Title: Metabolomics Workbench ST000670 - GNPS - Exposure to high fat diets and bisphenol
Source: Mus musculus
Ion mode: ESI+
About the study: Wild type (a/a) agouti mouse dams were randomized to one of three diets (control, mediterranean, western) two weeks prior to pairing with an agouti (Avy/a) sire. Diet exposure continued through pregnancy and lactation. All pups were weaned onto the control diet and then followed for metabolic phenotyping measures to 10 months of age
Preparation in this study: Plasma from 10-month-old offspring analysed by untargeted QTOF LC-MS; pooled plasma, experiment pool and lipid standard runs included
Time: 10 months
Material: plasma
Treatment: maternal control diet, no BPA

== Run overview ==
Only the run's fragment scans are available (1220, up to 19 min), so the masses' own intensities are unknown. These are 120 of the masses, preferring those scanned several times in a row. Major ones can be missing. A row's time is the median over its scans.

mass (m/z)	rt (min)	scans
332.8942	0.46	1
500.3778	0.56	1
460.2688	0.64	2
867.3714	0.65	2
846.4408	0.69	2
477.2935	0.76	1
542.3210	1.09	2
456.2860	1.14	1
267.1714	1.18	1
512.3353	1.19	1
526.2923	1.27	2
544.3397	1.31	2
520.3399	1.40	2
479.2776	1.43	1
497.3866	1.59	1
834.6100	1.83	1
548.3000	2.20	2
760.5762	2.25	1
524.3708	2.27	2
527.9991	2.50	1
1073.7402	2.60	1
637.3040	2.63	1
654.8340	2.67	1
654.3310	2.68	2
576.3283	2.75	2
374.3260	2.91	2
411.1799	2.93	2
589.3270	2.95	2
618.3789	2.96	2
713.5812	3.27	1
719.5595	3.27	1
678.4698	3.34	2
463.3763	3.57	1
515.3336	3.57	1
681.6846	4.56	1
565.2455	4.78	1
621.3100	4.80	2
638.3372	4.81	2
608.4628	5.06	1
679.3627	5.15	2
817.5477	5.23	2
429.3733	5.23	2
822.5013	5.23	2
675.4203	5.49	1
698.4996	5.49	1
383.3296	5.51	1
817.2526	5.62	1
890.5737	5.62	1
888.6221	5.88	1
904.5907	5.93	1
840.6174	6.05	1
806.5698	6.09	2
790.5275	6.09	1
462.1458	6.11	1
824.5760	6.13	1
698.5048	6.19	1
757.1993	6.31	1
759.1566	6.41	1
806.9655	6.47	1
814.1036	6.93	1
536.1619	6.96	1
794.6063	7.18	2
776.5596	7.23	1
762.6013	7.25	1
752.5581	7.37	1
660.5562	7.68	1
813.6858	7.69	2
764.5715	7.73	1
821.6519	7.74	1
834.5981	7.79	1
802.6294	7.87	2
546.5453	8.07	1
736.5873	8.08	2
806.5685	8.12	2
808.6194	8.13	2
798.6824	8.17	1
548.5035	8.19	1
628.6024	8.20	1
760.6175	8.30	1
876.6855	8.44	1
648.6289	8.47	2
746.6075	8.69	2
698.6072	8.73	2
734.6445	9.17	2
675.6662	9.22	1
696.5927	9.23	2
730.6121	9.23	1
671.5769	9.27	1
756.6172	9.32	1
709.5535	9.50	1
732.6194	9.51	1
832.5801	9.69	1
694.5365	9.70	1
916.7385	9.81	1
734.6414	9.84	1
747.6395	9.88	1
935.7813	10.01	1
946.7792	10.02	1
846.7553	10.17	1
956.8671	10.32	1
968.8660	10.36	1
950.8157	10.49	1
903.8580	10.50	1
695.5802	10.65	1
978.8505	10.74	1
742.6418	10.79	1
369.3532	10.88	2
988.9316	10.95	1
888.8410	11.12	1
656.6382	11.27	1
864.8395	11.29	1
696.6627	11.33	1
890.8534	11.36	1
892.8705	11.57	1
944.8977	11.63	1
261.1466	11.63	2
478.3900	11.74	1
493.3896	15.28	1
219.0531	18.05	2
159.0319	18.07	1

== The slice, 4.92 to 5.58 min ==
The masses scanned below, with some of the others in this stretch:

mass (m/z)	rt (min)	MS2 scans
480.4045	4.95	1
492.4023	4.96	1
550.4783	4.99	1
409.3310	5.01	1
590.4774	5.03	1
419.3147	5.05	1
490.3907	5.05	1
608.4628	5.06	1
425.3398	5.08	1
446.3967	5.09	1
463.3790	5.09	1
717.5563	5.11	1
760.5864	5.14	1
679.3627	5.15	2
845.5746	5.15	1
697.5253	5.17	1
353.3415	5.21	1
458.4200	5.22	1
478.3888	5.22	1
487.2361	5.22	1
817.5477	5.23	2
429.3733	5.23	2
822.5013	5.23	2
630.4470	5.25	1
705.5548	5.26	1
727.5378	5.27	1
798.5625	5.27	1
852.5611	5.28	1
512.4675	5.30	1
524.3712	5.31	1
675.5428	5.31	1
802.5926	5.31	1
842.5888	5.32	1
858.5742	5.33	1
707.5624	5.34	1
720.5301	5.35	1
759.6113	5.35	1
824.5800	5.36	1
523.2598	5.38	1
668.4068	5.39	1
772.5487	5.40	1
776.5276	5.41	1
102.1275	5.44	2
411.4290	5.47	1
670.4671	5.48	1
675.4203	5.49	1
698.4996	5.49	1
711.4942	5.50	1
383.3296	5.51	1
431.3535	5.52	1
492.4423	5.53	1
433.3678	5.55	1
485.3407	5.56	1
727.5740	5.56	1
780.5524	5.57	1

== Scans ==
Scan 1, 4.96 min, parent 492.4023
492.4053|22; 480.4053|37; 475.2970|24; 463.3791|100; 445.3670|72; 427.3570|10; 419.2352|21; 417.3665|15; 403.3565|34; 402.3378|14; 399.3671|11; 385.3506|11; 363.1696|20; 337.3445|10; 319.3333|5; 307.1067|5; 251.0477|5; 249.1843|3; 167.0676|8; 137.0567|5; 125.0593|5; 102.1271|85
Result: Fragments with one fitting formula: 102.1271 C6H16N+. Candidate ion formulas, none certain: C30H54NO4+ 0.28. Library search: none.

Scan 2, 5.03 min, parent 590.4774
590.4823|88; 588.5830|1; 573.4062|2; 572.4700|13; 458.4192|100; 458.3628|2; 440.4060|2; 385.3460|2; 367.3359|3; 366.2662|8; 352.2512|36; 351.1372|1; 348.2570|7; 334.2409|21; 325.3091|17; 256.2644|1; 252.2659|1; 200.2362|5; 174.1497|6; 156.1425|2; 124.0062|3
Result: Best ion formula, uncertain: C33H68NO5S+. This scan alone may not settle the call.
Possible structures for C33H67NO5S [M+H]+ (probability):
- 2-(hexadecanoylamino)-3-hydroxyheptadecane-1-sulfonic acid, CCCCCCCCCCCCCCCC(=O)NC(CS(=O)(=O)O)C(O)CCCCCCCCCCCCCC (0.13)
- 3-hydroxy-2-(pentadecanoylamino)octadecane-1-sulfonic acid, CCCCCCCCCCCCCCCC(O)C(CS(=O)(=O)O)NC(=O)CCCCCCCCCCCCCC (0.04)
- other (0.83)
Fragment ions:
- 590.4823 precursor
- 572.4700 C33H66NO4S+ loss of H2O
- 458.4192 C27H56NO4+
- 366.2662 C18H40NO4S+
- 352.2512 C17H38NO4S+
- 348.2570 C18H38NO3S+
- 334.2409 C17H36NO3S+
- 325.3091 C21H41O2+
- 200.2362 C13H30N+
- 174.1497 C9H20NO2+

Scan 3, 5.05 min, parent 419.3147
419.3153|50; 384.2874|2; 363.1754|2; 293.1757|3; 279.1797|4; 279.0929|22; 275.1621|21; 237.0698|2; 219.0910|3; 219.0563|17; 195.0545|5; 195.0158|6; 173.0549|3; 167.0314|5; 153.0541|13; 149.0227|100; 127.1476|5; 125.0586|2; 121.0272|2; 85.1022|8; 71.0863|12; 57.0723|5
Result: Ion C26H43O4+, likely [M+H]+ of C26H42O4; structure open. Class: Benzene and substituted derivatives.
Possible structures for C26H42O4 [M+H]+ (probability):
- Diisononyl phthalate, CC(C)CCCCCCOC(=O)c1ccccc1C(=O)OCCCCCCC(C)C (0.26)
- Dinonyl phthalate, CCCCCCCCCOC(=O)c1ccccc1C(=O)OCCCCCCCCC (0.07)
- Octyl decyl phthalate, CCCCCCCCCCOC(=O)c1ccccc1C(=O)OCCCCCCCC (0.06)
- bis(4,5-dimethylheptyl) benzene-1,2-dicarboxylate, CCC(C)C(C)CCCOC(=O)c1ccccc1C(=O)OCCCC(C)C(C)CC (0.05)
- bis(4,6-dimethylheptyl) benzene-1,2-dicarboxylate, CC(C)CC(C)CCCOC(=O)c1ccccc1C(=O)OCCCC(C)CC(C)C (0.04)
- other (0.52)
Fragment ions:
- 419.3153 precursor
- 275.1621 C17H23O3+
- 153.0541 C8H9O3+
- 149.0227 C8H5O3+
- 127.1476 C9H19+
- 85.1022 C6H13+
- 71.0863 C5H11+

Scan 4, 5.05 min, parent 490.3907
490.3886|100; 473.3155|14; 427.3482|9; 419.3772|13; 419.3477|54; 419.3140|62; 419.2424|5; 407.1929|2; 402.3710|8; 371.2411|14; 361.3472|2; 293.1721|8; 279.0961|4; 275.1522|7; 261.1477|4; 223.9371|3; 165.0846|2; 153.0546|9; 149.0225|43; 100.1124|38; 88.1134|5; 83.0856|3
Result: Best ion formula, uncertain: C30H52NO4+.
Fragment ions:
- 490.3886 precursor
- 419.3772 C27H49NO2+•
- 419.3140 C26H43O4+ loss of C4H9N
- 402.3710 C27H48NO+ loss of C3H4O3
- 275.1522 C16H21NO3+•
- 261.1477 C16H21O3+
- 153.0546 C8H9O3+
- 149.0225 C8H5O3+
- 100.1124 C6H14N+
- 83.0856 C6H11+

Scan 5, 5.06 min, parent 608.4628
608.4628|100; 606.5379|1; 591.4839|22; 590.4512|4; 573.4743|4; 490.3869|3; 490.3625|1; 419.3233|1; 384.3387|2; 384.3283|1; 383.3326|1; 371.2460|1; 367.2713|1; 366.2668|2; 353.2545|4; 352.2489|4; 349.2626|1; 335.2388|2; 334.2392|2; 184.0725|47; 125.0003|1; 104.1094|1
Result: Ion C32H67NO7P+, likely [M+H]+ of C32H66NO7P; structure open. Class: Glycerophospholipids.
Fragment ions:
- 608.4628 precursor
- 590.4512 C32H65NO6P+ loss of H2O
- 490.3869 C30H52NO4+
- 184.0725 C5H15NO4P+

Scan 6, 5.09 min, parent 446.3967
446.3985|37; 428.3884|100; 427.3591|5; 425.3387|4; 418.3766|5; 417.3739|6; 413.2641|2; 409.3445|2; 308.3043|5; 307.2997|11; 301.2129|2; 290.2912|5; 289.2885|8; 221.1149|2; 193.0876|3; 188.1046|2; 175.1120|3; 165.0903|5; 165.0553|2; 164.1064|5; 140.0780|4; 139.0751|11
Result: Best ion formula, uncertain: C29H52NO2+. This scan alone may not settle the call.
Fragment ions:
- 446.3985 precursor
- 428.3884 C29H50NO+ loss of H2O
- 417.3739 C28H49O2+ loss of CH3N
- 307.2997 C21H39O+
- 289.2885 C21H37+
- 165.0903 C10H13O2+
- 164.1064 C10H14NO+
- 139.0751 C8H11O2+

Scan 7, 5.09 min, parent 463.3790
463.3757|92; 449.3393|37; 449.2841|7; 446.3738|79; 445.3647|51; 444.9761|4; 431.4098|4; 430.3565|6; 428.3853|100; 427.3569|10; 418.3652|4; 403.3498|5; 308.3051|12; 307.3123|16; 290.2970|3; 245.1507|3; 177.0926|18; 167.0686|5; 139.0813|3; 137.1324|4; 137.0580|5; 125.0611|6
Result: Best ion formula, uncertain: C29H51O4+.

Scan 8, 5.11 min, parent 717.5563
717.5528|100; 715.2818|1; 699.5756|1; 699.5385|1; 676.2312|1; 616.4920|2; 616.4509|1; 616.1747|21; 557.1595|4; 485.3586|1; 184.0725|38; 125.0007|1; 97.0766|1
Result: Best ion formula, uncertain: C39H78N2O7P+. This scan alone may not settle the call.
Fragment ions:
- 717.5528 precursor
- 184.0725 C5H15NO4P+

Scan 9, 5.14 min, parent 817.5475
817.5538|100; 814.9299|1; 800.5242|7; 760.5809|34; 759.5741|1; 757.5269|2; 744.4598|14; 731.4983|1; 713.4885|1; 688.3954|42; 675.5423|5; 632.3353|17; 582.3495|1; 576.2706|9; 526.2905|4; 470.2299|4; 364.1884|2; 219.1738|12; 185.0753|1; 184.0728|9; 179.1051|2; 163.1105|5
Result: Best ion formula, uncertain: C48H73N4O7+. Class: Benzene and substituted derivatives. This scan alone may not settle the call.
Fragment ions:
- 817.5538 precursor
- 800.5242 C48H70N3O7+ loss of NH3
- 757.5269 C46H69N4O5+ loss of C2H4O2
- 744.4598 C44H62N3O7+ loss of C4H11N
- 688.3954 C40H54N3O7+
- 632.3353 C36H46N3O7+
- 576.2706 C32H38N3O7+
- 526.2905 C29H40N3O6+
- 219.1738 C15H23O+
- 163.1105 C9H13N3+•

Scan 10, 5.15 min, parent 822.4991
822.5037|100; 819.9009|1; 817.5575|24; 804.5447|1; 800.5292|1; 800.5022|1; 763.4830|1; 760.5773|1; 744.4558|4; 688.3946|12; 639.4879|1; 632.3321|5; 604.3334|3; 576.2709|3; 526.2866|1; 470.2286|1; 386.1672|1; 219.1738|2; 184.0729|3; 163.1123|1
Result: Best ion formula, uncertain: C48H69N3NaO7+. Another ion of the same compound would help confirm this.
Fragment ions:
- 822.5037 precursor
- 744.4558 C42H63N3NaO7+ loss of C6H6
- 604.3334 C33H47N3NaO6+
- 526.2866 C27H41N3NaO6+
- 219.1738 C15H23O+
- 163.1123 C11H15O+

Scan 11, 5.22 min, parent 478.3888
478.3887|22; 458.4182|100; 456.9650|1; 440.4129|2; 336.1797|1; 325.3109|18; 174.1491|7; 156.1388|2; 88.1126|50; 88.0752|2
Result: Best ion formula, uncertain: C29H52NO4+. This scan alone may not settle the call. Much of the strong signal is not assigned to this ion.

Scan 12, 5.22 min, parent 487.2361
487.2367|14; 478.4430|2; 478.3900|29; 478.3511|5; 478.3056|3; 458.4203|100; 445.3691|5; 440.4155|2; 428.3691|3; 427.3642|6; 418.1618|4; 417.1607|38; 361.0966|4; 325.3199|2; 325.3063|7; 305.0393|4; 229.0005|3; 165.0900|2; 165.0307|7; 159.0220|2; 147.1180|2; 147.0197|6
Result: Best ion formula, uncertain: C24H41O6P2+. This scan alone may not settle the call. Much of the strong signal is not assigned to this ion.

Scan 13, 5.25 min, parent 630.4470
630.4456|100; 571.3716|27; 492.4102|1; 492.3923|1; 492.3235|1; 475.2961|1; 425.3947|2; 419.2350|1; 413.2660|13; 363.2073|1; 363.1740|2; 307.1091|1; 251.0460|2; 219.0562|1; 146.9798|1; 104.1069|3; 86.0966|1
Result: Probably LPC 24:0, C32H66NO7P, as [M+Na]+.
Fragment ions:
- 630.4456 precursor
- 571.3716 C29H57NaO7P+ loss of C3H9N
- 413.2660 C19H42O7P+
- 104.1069 C5H14NO+

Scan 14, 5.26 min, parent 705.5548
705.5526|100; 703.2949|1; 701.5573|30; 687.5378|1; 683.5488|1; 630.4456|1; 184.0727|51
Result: Ion C38H78N2O7P+, likely [M+H]+ of C38H77N2O7P; structure open.
Fragment ions:
- 705.5526 precursor
- 184.0727 C5H15NO4P+

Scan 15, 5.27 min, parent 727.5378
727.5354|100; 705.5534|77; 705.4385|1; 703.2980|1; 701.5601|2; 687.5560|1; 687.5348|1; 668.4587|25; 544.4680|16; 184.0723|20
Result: Comes out with scan 14, and the two masses fit one molecule, C38H77N2O7P, as [M+H]+ there and [M+Na]+ here. The ion is then C38H77N2NaO7P+.

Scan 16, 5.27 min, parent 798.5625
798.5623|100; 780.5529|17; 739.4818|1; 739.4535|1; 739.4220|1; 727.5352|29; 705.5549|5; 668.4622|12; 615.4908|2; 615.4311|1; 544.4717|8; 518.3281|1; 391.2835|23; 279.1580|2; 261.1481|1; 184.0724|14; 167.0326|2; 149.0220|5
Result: Best ion formula, uncertain: C44H81NO9P+.
Fragment ions:
- 798.5623 precursor
- 780.5529 C44H79NO8P+ loss of H2O
- 705.5549 C43H78O5P+ loss of CH3NO4
- 668.4622 C37H67NO7P+
- 615.4908 C39H68O3P+
- 544.4717 C35H62NO3+
- 391.2835 C24H39O4+
- 279.1580 C16H23O4+
- 184.0724 C5H15NO4P+

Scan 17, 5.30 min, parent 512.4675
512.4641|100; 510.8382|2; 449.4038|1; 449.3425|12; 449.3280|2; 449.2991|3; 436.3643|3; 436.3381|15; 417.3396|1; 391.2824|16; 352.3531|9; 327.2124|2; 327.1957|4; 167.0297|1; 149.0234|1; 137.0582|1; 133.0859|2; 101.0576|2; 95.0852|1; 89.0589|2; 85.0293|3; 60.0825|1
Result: Fragments with one fitting formula: 89.0589 C4H9O2+, 85.0293 C4H5O2+. Formula: undetermined. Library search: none.

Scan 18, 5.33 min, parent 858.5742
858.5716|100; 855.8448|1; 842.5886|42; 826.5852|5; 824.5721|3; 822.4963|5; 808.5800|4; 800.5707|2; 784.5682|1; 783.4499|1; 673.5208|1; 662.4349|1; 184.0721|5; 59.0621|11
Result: Best ion formula, uncertain: C50H76N5O7+. Another ion of the same compound would help confirm this.

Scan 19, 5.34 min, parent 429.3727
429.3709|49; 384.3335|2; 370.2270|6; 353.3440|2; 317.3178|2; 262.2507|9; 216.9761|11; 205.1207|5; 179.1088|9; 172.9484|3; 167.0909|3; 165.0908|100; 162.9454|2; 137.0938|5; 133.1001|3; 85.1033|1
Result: Best ion formula, uncertain: C29H49O2+.
Fragment ions:
- 429.3709 precursor
- 165.0908 C10H13O2+

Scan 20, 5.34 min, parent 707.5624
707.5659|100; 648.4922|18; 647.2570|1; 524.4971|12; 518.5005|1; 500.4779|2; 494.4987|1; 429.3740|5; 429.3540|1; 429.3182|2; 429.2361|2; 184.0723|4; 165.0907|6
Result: Tentatively the lipid SM 33:1;O3 (C38H77N2O7P, [M+H]+). The selected precursor is its M+2 isotope peak.

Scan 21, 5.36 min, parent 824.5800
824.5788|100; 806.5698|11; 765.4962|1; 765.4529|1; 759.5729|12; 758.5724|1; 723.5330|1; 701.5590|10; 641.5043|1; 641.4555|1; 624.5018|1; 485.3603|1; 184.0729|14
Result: Best ion formula, uncertain: C46H83NO9P+.
Fragment ions:
- 824.5788 precursor
- 806.5698 C46H81NO8P+ loss of H2O
- 758.5724 C42H81NO8P+ loss of C4H2O
- 723.5330 C42H76O7P+
- 641.5043 C41H70O3P+
- 641.4555 C36H66O7P+
- 184.0729 C5H15NO4P+

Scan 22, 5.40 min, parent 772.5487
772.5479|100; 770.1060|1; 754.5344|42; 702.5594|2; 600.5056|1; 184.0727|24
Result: Tentatively the lipid PC 34:3;O (C42H78NO9P, [M+H]+). This scan alone may not settle the call.
Fragment ions:
- 772.5479 precursor
- 754.5344 C42H77NO8P+ loss of H2O
- 184.0727 C5H15NO4P+

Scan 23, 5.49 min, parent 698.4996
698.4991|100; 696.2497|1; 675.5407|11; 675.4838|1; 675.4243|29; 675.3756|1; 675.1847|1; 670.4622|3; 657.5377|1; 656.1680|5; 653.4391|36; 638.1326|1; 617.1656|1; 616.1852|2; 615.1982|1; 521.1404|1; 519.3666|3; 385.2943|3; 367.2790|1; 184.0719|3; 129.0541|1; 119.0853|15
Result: Neutral losses: C2H7N to 653.4391. Fragments with one fitting formula: 119.0853 C9H11+. Formula: undetermined. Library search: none.

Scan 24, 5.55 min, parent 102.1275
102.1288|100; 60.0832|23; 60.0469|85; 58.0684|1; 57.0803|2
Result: Best ion formula, uncertain: C6H16N+.

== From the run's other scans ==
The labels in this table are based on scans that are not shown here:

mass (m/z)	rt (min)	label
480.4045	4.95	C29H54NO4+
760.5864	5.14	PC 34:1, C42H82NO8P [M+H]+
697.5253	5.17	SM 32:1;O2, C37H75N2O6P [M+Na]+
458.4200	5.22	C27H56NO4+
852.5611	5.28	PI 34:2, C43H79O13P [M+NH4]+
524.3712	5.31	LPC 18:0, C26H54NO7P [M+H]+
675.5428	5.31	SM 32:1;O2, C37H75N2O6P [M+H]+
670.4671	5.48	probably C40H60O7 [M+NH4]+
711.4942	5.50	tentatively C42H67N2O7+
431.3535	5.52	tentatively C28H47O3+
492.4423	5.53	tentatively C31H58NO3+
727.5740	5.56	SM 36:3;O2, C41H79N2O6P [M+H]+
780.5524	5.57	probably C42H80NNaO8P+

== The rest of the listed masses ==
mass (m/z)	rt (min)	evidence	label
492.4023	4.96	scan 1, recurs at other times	unknown (perhaps background, or a peak's tail)
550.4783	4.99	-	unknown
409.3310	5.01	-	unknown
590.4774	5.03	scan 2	tentatively C33H68NO5S+
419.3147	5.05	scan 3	probably C26H42O4 [M+H]+
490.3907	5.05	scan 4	tentatively C30H52NO4+
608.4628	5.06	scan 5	probably C32H66NO7P [M+H]+
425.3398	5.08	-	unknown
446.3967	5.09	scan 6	tentatively C29H52NO2+
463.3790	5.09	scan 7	tentatively C29H51O4+
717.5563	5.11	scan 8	tentatively C39H78N2O7P+
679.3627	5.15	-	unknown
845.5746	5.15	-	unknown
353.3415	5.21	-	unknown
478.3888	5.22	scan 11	tentatively C29H52NO4+ (the spectrum may be mixed)
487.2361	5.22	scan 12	tentatively C24H41O6P2+ (the spectrum may be mixed)
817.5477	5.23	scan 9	tentatively C48H73N4O7+
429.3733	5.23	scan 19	tentatively C29H49O2+
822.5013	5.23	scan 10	tentatively C48H69N3NaO7+
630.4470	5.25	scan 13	likely LPC 24:0, C32H66NO7P [M+Na]+
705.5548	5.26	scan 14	probably C38H77N2O7P [M+H]+
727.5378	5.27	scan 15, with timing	probably [M+Na]+ of the molecule that gives 705.5548 (C38H77N2O7P)
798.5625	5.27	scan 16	tentatively C44H81NO9P+
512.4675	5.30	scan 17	unknown
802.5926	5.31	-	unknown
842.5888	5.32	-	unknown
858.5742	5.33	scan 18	tentatively C50H76N5O7+
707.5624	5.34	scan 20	perhaps an isotope peak of C38H78N2O7P+
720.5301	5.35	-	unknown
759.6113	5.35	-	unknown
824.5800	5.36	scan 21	tentatively C46H83NO9P+
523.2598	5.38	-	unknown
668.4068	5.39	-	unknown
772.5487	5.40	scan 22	tentatively PC 34:3;O, C42H78NO9P [M+H]+
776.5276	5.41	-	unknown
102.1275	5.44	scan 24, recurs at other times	tentatively C6H16N+ (perhaps background, or a peak's tail)
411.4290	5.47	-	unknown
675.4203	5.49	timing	probably [M+Na]+ of the molecule that gives 670.4671 (C40H60O7)
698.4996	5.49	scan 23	unknown
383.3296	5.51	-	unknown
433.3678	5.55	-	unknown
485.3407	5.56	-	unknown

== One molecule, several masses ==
- At 5.26 min, 2 masses probably come from one molecule, C38H77N2O7P: 705.5548 [M+H]+ and 727.5378 [M+Na]+.
- At 5.48 min, 2 masses probably come from one molecule, C40H60O7: 670.4671 [M+NH4]+ and 675.4203 [M+Na]+.